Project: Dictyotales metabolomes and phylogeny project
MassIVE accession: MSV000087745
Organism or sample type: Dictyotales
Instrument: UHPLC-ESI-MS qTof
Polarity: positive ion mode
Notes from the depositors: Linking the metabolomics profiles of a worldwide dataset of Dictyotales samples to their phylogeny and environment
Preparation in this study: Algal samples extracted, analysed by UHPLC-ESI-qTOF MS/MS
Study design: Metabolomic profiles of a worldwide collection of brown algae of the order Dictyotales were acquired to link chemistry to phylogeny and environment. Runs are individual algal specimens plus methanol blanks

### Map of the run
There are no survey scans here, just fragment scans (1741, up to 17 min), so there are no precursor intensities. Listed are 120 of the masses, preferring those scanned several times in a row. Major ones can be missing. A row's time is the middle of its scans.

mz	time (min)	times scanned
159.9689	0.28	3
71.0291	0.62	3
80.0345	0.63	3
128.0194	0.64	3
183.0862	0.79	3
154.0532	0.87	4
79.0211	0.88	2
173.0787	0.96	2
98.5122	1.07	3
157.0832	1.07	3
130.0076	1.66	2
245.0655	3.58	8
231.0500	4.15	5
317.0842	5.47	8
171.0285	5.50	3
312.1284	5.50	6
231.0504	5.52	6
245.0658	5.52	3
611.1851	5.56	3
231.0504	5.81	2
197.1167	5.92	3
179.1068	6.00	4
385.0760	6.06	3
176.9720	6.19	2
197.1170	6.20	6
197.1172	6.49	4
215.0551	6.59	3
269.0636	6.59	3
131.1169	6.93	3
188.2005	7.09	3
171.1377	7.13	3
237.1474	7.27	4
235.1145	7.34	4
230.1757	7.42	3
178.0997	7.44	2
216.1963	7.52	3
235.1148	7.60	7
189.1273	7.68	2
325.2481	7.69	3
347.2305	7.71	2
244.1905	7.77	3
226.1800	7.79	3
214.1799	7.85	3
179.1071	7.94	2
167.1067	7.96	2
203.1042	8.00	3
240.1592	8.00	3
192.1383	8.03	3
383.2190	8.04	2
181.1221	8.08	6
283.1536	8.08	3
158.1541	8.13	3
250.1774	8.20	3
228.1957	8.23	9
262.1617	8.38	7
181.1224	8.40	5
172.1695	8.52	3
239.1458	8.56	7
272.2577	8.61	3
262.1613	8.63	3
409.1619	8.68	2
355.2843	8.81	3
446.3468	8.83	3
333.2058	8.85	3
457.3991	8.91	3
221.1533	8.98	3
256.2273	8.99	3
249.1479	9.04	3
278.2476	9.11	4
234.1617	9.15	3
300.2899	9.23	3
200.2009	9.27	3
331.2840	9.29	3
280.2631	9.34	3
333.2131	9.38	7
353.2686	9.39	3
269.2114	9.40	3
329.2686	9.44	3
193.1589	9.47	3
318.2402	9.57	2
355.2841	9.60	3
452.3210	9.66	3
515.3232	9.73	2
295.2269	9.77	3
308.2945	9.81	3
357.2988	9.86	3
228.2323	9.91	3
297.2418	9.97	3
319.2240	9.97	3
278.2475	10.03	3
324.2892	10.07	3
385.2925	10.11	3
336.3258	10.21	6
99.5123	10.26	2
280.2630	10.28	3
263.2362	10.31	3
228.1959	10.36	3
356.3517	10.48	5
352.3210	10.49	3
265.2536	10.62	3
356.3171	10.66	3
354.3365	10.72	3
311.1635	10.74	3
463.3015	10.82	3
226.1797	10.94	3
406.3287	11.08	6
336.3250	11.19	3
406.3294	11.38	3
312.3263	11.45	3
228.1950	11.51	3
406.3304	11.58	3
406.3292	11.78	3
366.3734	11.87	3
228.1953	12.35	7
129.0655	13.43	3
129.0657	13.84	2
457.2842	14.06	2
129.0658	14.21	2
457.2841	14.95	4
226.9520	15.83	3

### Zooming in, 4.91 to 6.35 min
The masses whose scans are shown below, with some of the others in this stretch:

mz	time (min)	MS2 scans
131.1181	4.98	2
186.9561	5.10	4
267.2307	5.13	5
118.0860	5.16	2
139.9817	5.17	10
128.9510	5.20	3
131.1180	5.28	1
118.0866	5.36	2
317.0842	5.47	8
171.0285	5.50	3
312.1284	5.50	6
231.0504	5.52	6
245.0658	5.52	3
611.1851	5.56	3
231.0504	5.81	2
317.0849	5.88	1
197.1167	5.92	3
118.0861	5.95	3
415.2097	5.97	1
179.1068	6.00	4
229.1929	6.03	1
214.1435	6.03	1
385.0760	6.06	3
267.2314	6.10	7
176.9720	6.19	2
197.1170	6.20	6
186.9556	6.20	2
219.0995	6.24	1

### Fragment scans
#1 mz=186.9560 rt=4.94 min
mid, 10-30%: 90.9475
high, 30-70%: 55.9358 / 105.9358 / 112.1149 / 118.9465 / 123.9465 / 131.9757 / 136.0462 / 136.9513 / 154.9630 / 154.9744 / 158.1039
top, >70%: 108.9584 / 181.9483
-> Reads as inorganic or metal-containing ion. Confidence 0.65.

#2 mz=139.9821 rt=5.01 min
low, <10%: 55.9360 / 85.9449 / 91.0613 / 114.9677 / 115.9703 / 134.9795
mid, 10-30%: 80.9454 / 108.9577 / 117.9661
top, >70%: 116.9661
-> Reads as inorganic or metal-containing ion. Confidence 0.65.

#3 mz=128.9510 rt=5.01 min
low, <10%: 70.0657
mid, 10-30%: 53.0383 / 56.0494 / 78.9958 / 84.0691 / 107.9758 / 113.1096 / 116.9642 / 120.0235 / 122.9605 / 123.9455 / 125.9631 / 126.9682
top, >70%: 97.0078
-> Best ion formula, uncertain: C2H3Cl2O2+. This scan alone may not settle the call. Some main peaks are unassigned, so the spectrum may be mixed.

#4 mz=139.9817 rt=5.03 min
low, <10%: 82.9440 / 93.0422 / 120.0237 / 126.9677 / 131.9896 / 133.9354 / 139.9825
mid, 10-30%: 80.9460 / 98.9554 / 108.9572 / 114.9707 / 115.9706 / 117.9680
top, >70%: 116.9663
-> Reads as inorganic or metal-containing ion. Confidence 0.65.

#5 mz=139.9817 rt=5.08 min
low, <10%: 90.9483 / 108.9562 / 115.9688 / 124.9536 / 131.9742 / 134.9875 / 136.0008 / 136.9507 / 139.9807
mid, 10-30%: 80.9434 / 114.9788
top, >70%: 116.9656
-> Reads as inorganic or metal-containing ion. Confidence 0.65.

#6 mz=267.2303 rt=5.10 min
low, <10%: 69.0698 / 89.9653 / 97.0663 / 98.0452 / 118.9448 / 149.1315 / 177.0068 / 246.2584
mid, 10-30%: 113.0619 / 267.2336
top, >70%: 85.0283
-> Composition C17H31O2+; not identified further. This scan alone may not settle the call. Confidence 0.97.
Peak formulas, by exact mass: 267.2336 precursor; 149.1315 C11H17+; 85.0283 C4H5O2+; 69.0698 C5H9+
Ranked candidates for C17H30O2 [M+H]+: Hydroprene, CCOC(=O)C=C(C)C=CCC(C)CCCC(C)C, p=0.29; COC1CC2C(C)(CCC3C(C)(C)CCCC32C)O1, p=0.05; something else, p=0.66

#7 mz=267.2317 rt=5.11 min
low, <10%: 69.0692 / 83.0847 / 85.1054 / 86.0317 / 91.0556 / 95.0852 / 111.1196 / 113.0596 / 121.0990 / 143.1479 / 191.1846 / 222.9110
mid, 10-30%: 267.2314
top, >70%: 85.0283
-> Composition C17H31O2+; not identified further. Confidence 0.99.
Peak formulas, by exact mass: 267.2314 precursor; 113.0596 C6H9O2+; 95.0852 C7H11+; 85.0283 C4H5O2+; 83.0847 C6H11+; 69.0692 C5H9+
Ranked candidates for C17H30O2 [M+H]+: Hydroprene, CCOC(=O)C=C(C)C=CCC(C)CCCC(C)C, p=0.32; COC1CC2C(C)(CCC3C(C)(C)CCCC32C)O1, p=0.06; something else, p=0.62

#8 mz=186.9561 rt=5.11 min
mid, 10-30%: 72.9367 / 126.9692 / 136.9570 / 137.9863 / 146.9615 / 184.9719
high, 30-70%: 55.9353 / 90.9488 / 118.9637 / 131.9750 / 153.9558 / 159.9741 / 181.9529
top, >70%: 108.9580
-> Reads as inorganic or metal-containing ion. Confidence 0.65.

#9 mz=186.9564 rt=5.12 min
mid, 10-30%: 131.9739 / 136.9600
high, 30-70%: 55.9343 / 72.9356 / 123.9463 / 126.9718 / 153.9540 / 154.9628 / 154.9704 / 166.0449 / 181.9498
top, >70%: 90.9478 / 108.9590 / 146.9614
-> Reads as inorganic or metal-containing ion. Confidence 0.65.

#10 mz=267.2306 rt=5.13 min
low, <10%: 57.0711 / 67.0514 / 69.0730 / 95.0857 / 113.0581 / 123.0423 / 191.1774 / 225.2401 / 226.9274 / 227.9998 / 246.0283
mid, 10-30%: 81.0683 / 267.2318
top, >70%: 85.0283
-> Composition C17H31O2+; not identified further. This scan alone may not settle the call. Confidence 0.97.
Peak formulas, by exact mass: 267.2318 precursor; 95.0857 C7H11+; 85.0283 C4H5O2+
Ranked candidates for C17H30O2 [M+H]+: Hydroprene, CCOC(=O)C=C(C)C=CCC(C)CCCC(C)C, p=0.29; COC1CC2C(C)(CCC3C(C)(C)CCCC32C)O1, p=0.05; something else, p=0.66

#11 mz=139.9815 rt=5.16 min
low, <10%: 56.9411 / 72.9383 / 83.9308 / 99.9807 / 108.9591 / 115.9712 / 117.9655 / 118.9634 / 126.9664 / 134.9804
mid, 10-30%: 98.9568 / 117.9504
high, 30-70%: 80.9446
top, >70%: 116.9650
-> Reads as inorganic or metal-containing ion. Confidence 0.65.

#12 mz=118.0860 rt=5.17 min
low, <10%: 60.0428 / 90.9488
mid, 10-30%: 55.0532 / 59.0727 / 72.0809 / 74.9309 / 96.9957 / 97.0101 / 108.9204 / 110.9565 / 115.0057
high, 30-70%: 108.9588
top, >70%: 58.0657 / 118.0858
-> Composition C5H12NO2+; not identified further. Confidence 1.00.
Peak formulas, by exact mass: 118.0858 precursor; 72.0809 C4H10N+ loss of CH2O2; 58.0657 C3H8N+ loss of C2H4O2; 55.0532 C4H7+ loss of CH5NO2

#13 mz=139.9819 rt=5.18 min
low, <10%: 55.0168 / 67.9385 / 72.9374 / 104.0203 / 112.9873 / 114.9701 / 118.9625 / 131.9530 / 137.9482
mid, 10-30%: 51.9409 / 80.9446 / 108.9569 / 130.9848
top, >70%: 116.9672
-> Reads as inorganic or metal-containing ion. Confidence 0.65.

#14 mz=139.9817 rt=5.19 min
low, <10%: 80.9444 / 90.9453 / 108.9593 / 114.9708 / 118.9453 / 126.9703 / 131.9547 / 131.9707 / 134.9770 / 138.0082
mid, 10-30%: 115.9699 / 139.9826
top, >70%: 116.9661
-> Reads as inorganic or metal-containing ion. Confidence 0.65.

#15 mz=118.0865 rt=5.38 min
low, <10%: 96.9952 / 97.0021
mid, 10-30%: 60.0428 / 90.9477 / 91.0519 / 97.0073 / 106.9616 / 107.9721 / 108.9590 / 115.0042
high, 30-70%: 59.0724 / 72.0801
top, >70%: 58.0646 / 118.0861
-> Composition C5H12NO2+; not identified further. Confidence 0.95.
Peak formulas, by exact mass: 118.0861 precursor; 72.0801 C4H10N+ loss of CH2O2; 58.0646 C3H8N+ loss of C2H4O2

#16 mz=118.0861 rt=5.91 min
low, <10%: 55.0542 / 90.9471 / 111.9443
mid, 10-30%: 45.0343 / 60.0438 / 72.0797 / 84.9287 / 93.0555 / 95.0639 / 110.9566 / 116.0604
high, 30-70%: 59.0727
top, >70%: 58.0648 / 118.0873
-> Composition C5H12NO2+; not identified further. Confidence 1.00. Likely class: Carboxylic acids and derivatives.
Peak formulas, by exact mass: 118.0873 precursor; 60.0438 C2H6NO+ loss of C3H6O; 58.0648 C3H8N+ loss of C2H4O2; 55.0542 C4H7+ loss of CH5NO2; 45.0343 C2H5O+ loss of C3H7NO

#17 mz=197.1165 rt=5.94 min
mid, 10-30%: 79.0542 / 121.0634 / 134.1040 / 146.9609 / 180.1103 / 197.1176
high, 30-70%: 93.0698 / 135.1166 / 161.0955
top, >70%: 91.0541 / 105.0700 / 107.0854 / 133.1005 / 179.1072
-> C11H16O3, seen as [M+H]+. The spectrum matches Loliolide, CC1(C)CC(O)CC2(C)OC(=O)C=C12 (MSI level 2).
Peak formulas, by exact mass: 197.1176 precursor; 179.1072 C11H15O2+ loss of H2O; 161.0955 C11H13O+ loss of 2 H2O; 135.1166 C10H15+ loss of CH2O3; 133.1005 C10H13+ loss of CH2O2 + H2O; 107.0854 C8H11+ loss of C3H6O3; 105.0700 C8H9+ loss of C3H8O3; 93.0698 C7H9+; 91.0541 C7H7+; 79.0542 C6H7+

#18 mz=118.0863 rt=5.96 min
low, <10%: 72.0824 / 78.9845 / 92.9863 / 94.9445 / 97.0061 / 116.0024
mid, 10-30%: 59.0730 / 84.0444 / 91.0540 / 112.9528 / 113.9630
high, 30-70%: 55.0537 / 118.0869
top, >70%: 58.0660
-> Composition C5H12NO2+; not identified further. Confidence 1.00.
Peak formulas, by exact mass: 118.0869 precursor; 84.0444 C4H6NO+; 58.0660 C3H8N+ loss of C2H4O2; 55.0537 C4H7+ loss of CH5NO2

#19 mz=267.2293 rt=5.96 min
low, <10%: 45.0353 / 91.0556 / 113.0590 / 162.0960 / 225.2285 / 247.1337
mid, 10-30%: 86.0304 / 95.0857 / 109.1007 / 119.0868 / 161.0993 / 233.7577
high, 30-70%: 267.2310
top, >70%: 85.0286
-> No confident formula. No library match.

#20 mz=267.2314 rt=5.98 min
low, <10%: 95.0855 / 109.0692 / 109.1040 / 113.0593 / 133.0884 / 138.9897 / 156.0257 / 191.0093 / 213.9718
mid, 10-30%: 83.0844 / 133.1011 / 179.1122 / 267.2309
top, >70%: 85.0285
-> Composition C17H31O2+; not identified further. Confidence 0.92.
Peak formulas, by exact mass: 267.2309 precursor; 133.1011 C10H13+; 113.0593 C6H9O2+; 95.0855 C7H11+; 85.0285 C4H5O2+
Ranked candidates for C17H30O2 [M+H]+: Hydroprene, CCOC(=O)C=C(C)C=CCC(C)CCCC(C)C, p=0.46; 12-hydroxy-4,8,12-trimethyltetradeca-3,5-dien-2-one, CCC(C)(O)CCCC(C)CC=CC(C)=CC(C)=O, p=0.04; something else, p=0.50

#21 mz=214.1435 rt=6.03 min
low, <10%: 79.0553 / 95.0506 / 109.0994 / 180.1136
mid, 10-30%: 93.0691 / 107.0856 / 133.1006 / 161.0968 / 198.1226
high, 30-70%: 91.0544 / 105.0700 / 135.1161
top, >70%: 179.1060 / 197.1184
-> C11H20NO3+; most likely C11H16O3 as [M+NH4]+. No structure assigned. Confidence 0.98.
Peak formulas, by exact mass: 179.1060 C11H15O2+ loss of H2O + NH3; 161.0968 C11H13O+ loss of 2 H2O + NH3; 135.1161 C10H15+ loss of CH5NO3; 133.1006 C10H13+; 107.0856 C8H11+; 105.0700 C8H9+; 93.0691 C7H9+; 91.0544 C7H7+
Ranked candidates for C11H16O3 [M+NH4]+: Loliolide, CC1(C)CC(O)CC2(C)OC(=O)C=C12, p=0.48; 8-hydroxy-5,5-dimethyl-4-oxatricyclo[5.2.1.02,6]decan-3-one, CC1(C)OC(=O)C2C3CC(O)C(C3)C21, p=0.12; something else, p=0.40

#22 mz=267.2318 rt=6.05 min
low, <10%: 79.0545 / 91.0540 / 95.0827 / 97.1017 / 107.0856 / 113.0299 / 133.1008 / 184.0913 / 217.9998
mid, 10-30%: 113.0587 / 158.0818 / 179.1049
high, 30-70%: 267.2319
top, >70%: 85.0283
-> Composition C17H31O2+; not identified further. Confidence 0.98.
Peak formulas, by exact mass: 267.2319 precursor; 133.1008 C10H13+; 113.0587 C6H9O2+; 107.0856 C8H11+; 97.1017 C7H13+; 91.0540 C7H7+; 85.0283 C4H5O2+; 79.0545 C6H7+
Ranked candidates for C17H30O2 [M+H]+: Hydroprene, CCOC(=O)C=C(C)C=CCC(C)CCCC(C)C, p=0.46; propan-2-yl 3,7,10-trimethylundeca-2,4-dienoate, CC(C=CCC(C)CCC(C)C)=CC(=O)OC(C)C, p=0.04; something else, p=0.50

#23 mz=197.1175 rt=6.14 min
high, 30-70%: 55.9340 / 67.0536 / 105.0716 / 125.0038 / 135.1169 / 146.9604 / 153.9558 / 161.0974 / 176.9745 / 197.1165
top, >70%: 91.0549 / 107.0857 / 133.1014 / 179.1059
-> Composition C11H17O3+; not identified further. This scan alone may not settle the call.

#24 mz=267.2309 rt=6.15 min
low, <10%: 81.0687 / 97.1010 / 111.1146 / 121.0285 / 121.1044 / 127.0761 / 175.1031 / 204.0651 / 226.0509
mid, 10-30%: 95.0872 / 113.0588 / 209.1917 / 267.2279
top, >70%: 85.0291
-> Composition C17H31O2+; not identified further. Confidence 0.91.
Peak formulas, by exact mass: 127.0761 C7H11O2+; 113.0588 C6H9O2+; 97.1010 C7H13+; 85.0291 C4H5O2+
Ranked candidates for C17H30O2 [M+H]+: Hydroprene, CCOC(=O)C=C(C)C=CCC(C)CCCC(C)C, p=0.46; tridecyl but-3-ynoate, C#CCC(=O)OCCCCCCCCCCCCC, p=0.03; something else, p=0.51

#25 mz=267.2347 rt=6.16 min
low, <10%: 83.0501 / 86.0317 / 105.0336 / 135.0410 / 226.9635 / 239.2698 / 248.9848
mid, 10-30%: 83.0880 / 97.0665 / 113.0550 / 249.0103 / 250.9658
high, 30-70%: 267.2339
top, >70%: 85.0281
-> No confident formula. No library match.

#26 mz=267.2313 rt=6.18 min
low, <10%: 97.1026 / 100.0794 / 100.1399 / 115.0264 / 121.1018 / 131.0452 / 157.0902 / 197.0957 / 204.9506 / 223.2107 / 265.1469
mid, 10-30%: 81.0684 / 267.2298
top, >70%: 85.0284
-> Composition C17H31O2+; not identified further. Confidence 0.95.
Peak formulas, by exact mass: 267.2298 precursor; 121.1018 C9H13+; 85.0284 C4H5O2+
Ranked candidates for C17H30O2 [M+H]+: Hydroprene, CCOC(=O)C=C(C)C=CCC(C)CCCC(C)C, p=0.46; something else, p=0.54

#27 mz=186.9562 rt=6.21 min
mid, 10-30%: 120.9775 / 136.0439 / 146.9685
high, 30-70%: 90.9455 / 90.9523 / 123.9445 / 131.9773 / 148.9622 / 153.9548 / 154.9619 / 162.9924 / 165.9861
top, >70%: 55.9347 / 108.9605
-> Reads as inorganic or metal-containing ion. Confidence 0.65.

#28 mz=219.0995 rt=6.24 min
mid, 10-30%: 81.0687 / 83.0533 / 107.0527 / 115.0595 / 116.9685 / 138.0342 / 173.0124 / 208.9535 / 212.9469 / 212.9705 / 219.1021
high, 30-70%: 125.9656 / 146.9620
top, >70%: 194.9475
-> Composition C11H16NaO3+; not identified further. Another ion of the same compound would help confirm this. Some main peaks are unassigned, so the spectrum may be mixed.

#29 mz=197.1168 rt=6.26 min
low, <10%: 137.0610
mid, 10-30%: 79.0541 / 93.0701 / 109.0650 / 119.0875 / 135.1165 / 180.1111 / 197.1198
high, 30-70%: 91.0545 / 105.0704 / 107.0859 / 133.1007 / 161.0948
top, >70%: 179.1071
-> Loliolide, C11H16O3, [M+H]+, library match (level 2). SMILES CC1(C)CC(O)CC2(C)OC(=O)C=C12 Isomers are not excluded.
Peak formulas, by exact mass: 179.1071 C11H15O2+ loss of H2O; 135.1165 C10H15+ loss of CH2O3; 133.1007 C10H13+ loss of CH2O2 + H2O; 109.0650 C7H9O+ loss of C4H8O2; 107.0859 C8H11+ loss of C3H6O3; 105.0704 C8H9+ loss of C3H8O3; 93.0701 C7H9+; 91.0545 C7H7+; 79.0541 C6H7+

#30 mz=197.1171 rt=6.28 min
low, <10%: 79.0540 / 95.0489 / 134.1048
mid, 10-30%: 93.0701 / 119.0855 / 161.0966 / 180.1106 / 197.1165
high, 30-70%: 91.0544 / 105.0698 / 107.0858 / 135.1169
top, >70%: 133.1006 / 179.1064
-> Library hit: Loliolide; C11H16O3; [M+H]+; CC1(C)CC(O)CC2(C)OC(=O)C=C12.
Peak formulas, by exact mass: 197.1165 precursor; 179.1064 C11H15O2+ loss of H2O; 161.0966 C11H13O+ loss of 2 H2O; 135.1169 C10H15+ loss of CH2O3; 133.1006 C10H13+ loss of CH2O2 + H2O; 119.0855 C9H11+ loss of C2H6O3; 107.0858 C8H11+ loss of C3H6O3; 105.0698 C8H9+ loss of C3H8O3; 95.0489 C6H7O+; 93.0701 C7H9+; 91.0544 C7H7+; 79.0540 C6H7+

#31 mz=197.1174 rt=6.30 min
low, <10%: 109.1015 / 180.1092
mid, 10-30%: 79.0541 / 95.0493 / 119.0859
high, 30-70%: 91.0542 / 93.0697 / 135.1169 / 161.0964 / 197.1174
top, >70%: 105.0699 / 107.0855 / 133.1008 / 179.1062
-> Putatively Loliolide (C11H16O3, [M+H]+): CC1(C)CC(O)CC2(C)OC(=O)C=C12.
Peak formulas, by exact mass: 197.1174 precursor; 179.1062 C11H15O2+ loss of H2O; 161.0964 C11H13O+ loss of 2 H2O; 135.1169 C10H15+ loss of CH2O3; 133.1008 C10H13+ loss of CH2O2 + H2O; 119.0859 C9H11+ loss of C2H6O3; 109.1015 C8H13+ loss of C3H4O3; 107.0855 C8H11+ loss of C3H6O3; 105.0699 C8H9+ loss of C3H8O3; 95.0493 C6H7O+; 93.0697 C7H9+; 91.0542 C7H7+; 79.0541 C6H7+

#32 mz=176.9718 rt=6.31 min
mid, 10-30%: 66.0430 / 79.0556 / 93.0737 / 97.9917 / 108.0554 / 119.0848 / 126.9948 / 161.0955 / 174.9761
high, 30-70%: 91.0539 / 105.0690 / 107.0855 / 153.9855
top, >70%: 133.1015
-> No confident formula. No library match.

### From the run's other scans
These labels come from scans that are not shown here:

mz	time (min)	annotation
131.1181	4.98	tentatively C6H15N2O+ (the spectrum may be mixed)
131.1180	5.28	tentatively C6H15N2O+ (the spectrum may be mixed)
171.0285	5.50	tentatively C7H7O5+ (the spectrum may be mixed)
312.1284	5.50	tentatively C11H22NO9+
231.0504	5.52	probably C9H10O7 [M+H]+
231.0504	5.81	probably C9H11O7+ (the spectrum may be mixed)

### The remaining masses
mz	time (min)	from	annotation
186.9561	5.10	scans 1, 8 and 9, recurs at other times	probably an inorganic or metal-containing ion (perhaps background, or a peak's tail)
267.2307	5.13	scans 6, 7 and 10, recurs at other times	probably C17H31O2+ (perhaps background, or a peak's tail)
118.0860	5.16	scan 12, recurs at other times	C5H12NO2+ (perhaps background, or a peak's tail)
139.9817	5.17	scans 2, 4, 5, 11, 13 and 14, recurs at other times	probably an inorganic or metal-containing ion (perhaps background, or a peak's tail)
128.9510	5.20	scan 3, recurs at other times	tentatively C2H3Cl2O2+ (the spectrum may be mixed) (perhaps background, or a peak's tail)
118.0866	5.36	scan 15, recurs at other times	C5H12NO2+ (perhaps background, or a peak's tail)
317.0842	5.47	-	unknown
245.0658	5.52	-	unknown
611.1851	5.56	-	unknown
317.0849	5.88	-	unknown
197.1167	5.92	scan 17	putatively Loliolide, C11H16O3 [M+H]+
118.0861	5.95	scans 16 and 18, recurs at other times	C5H12NO2+ (perhaps background, or a peak's tail)
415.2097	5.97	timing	probably [2M+Na]+ of the molecule that gives 197.1167 (putatively Loliolide)
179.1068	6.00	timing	probably [M+H-H2O]+ of the molecule that gives 197.1167 (putatively Loliolide)
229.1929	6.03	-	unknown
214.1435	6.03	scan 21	probably C11H16O3 [M+NH4]+
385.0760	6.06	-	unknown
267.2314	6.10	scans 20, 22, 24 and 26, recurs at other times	C17H31O2+ (perhaps background, or a peak's tail)
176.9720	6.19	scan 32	unknown
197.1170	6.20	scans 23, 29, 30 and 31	putatively Loliolide, C11H16O3 [M+H]+
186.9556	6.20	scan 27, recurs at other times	probably an inorganic or metal-containing ion (perhaps background, or a peak's tail)
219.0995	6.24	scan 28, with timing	probably [M+Na]+ of the molecule that gives 197.1170 (putatively Loliolide)

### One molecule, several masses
- At 5.92 min, 3 masses probably come from one molecule, putatively Loliolide (C11H16O3): 197.1167 [M+H]+, 179.1068 [M+H-H2O]+ and 415.2097 [2M+Na]+.
- At 6.20 min, 2 masses probably come from one molecule, putatively Loliolide (C11H16O3): 197.1170 [M+H]+ and 219.0995 [M+Na]+.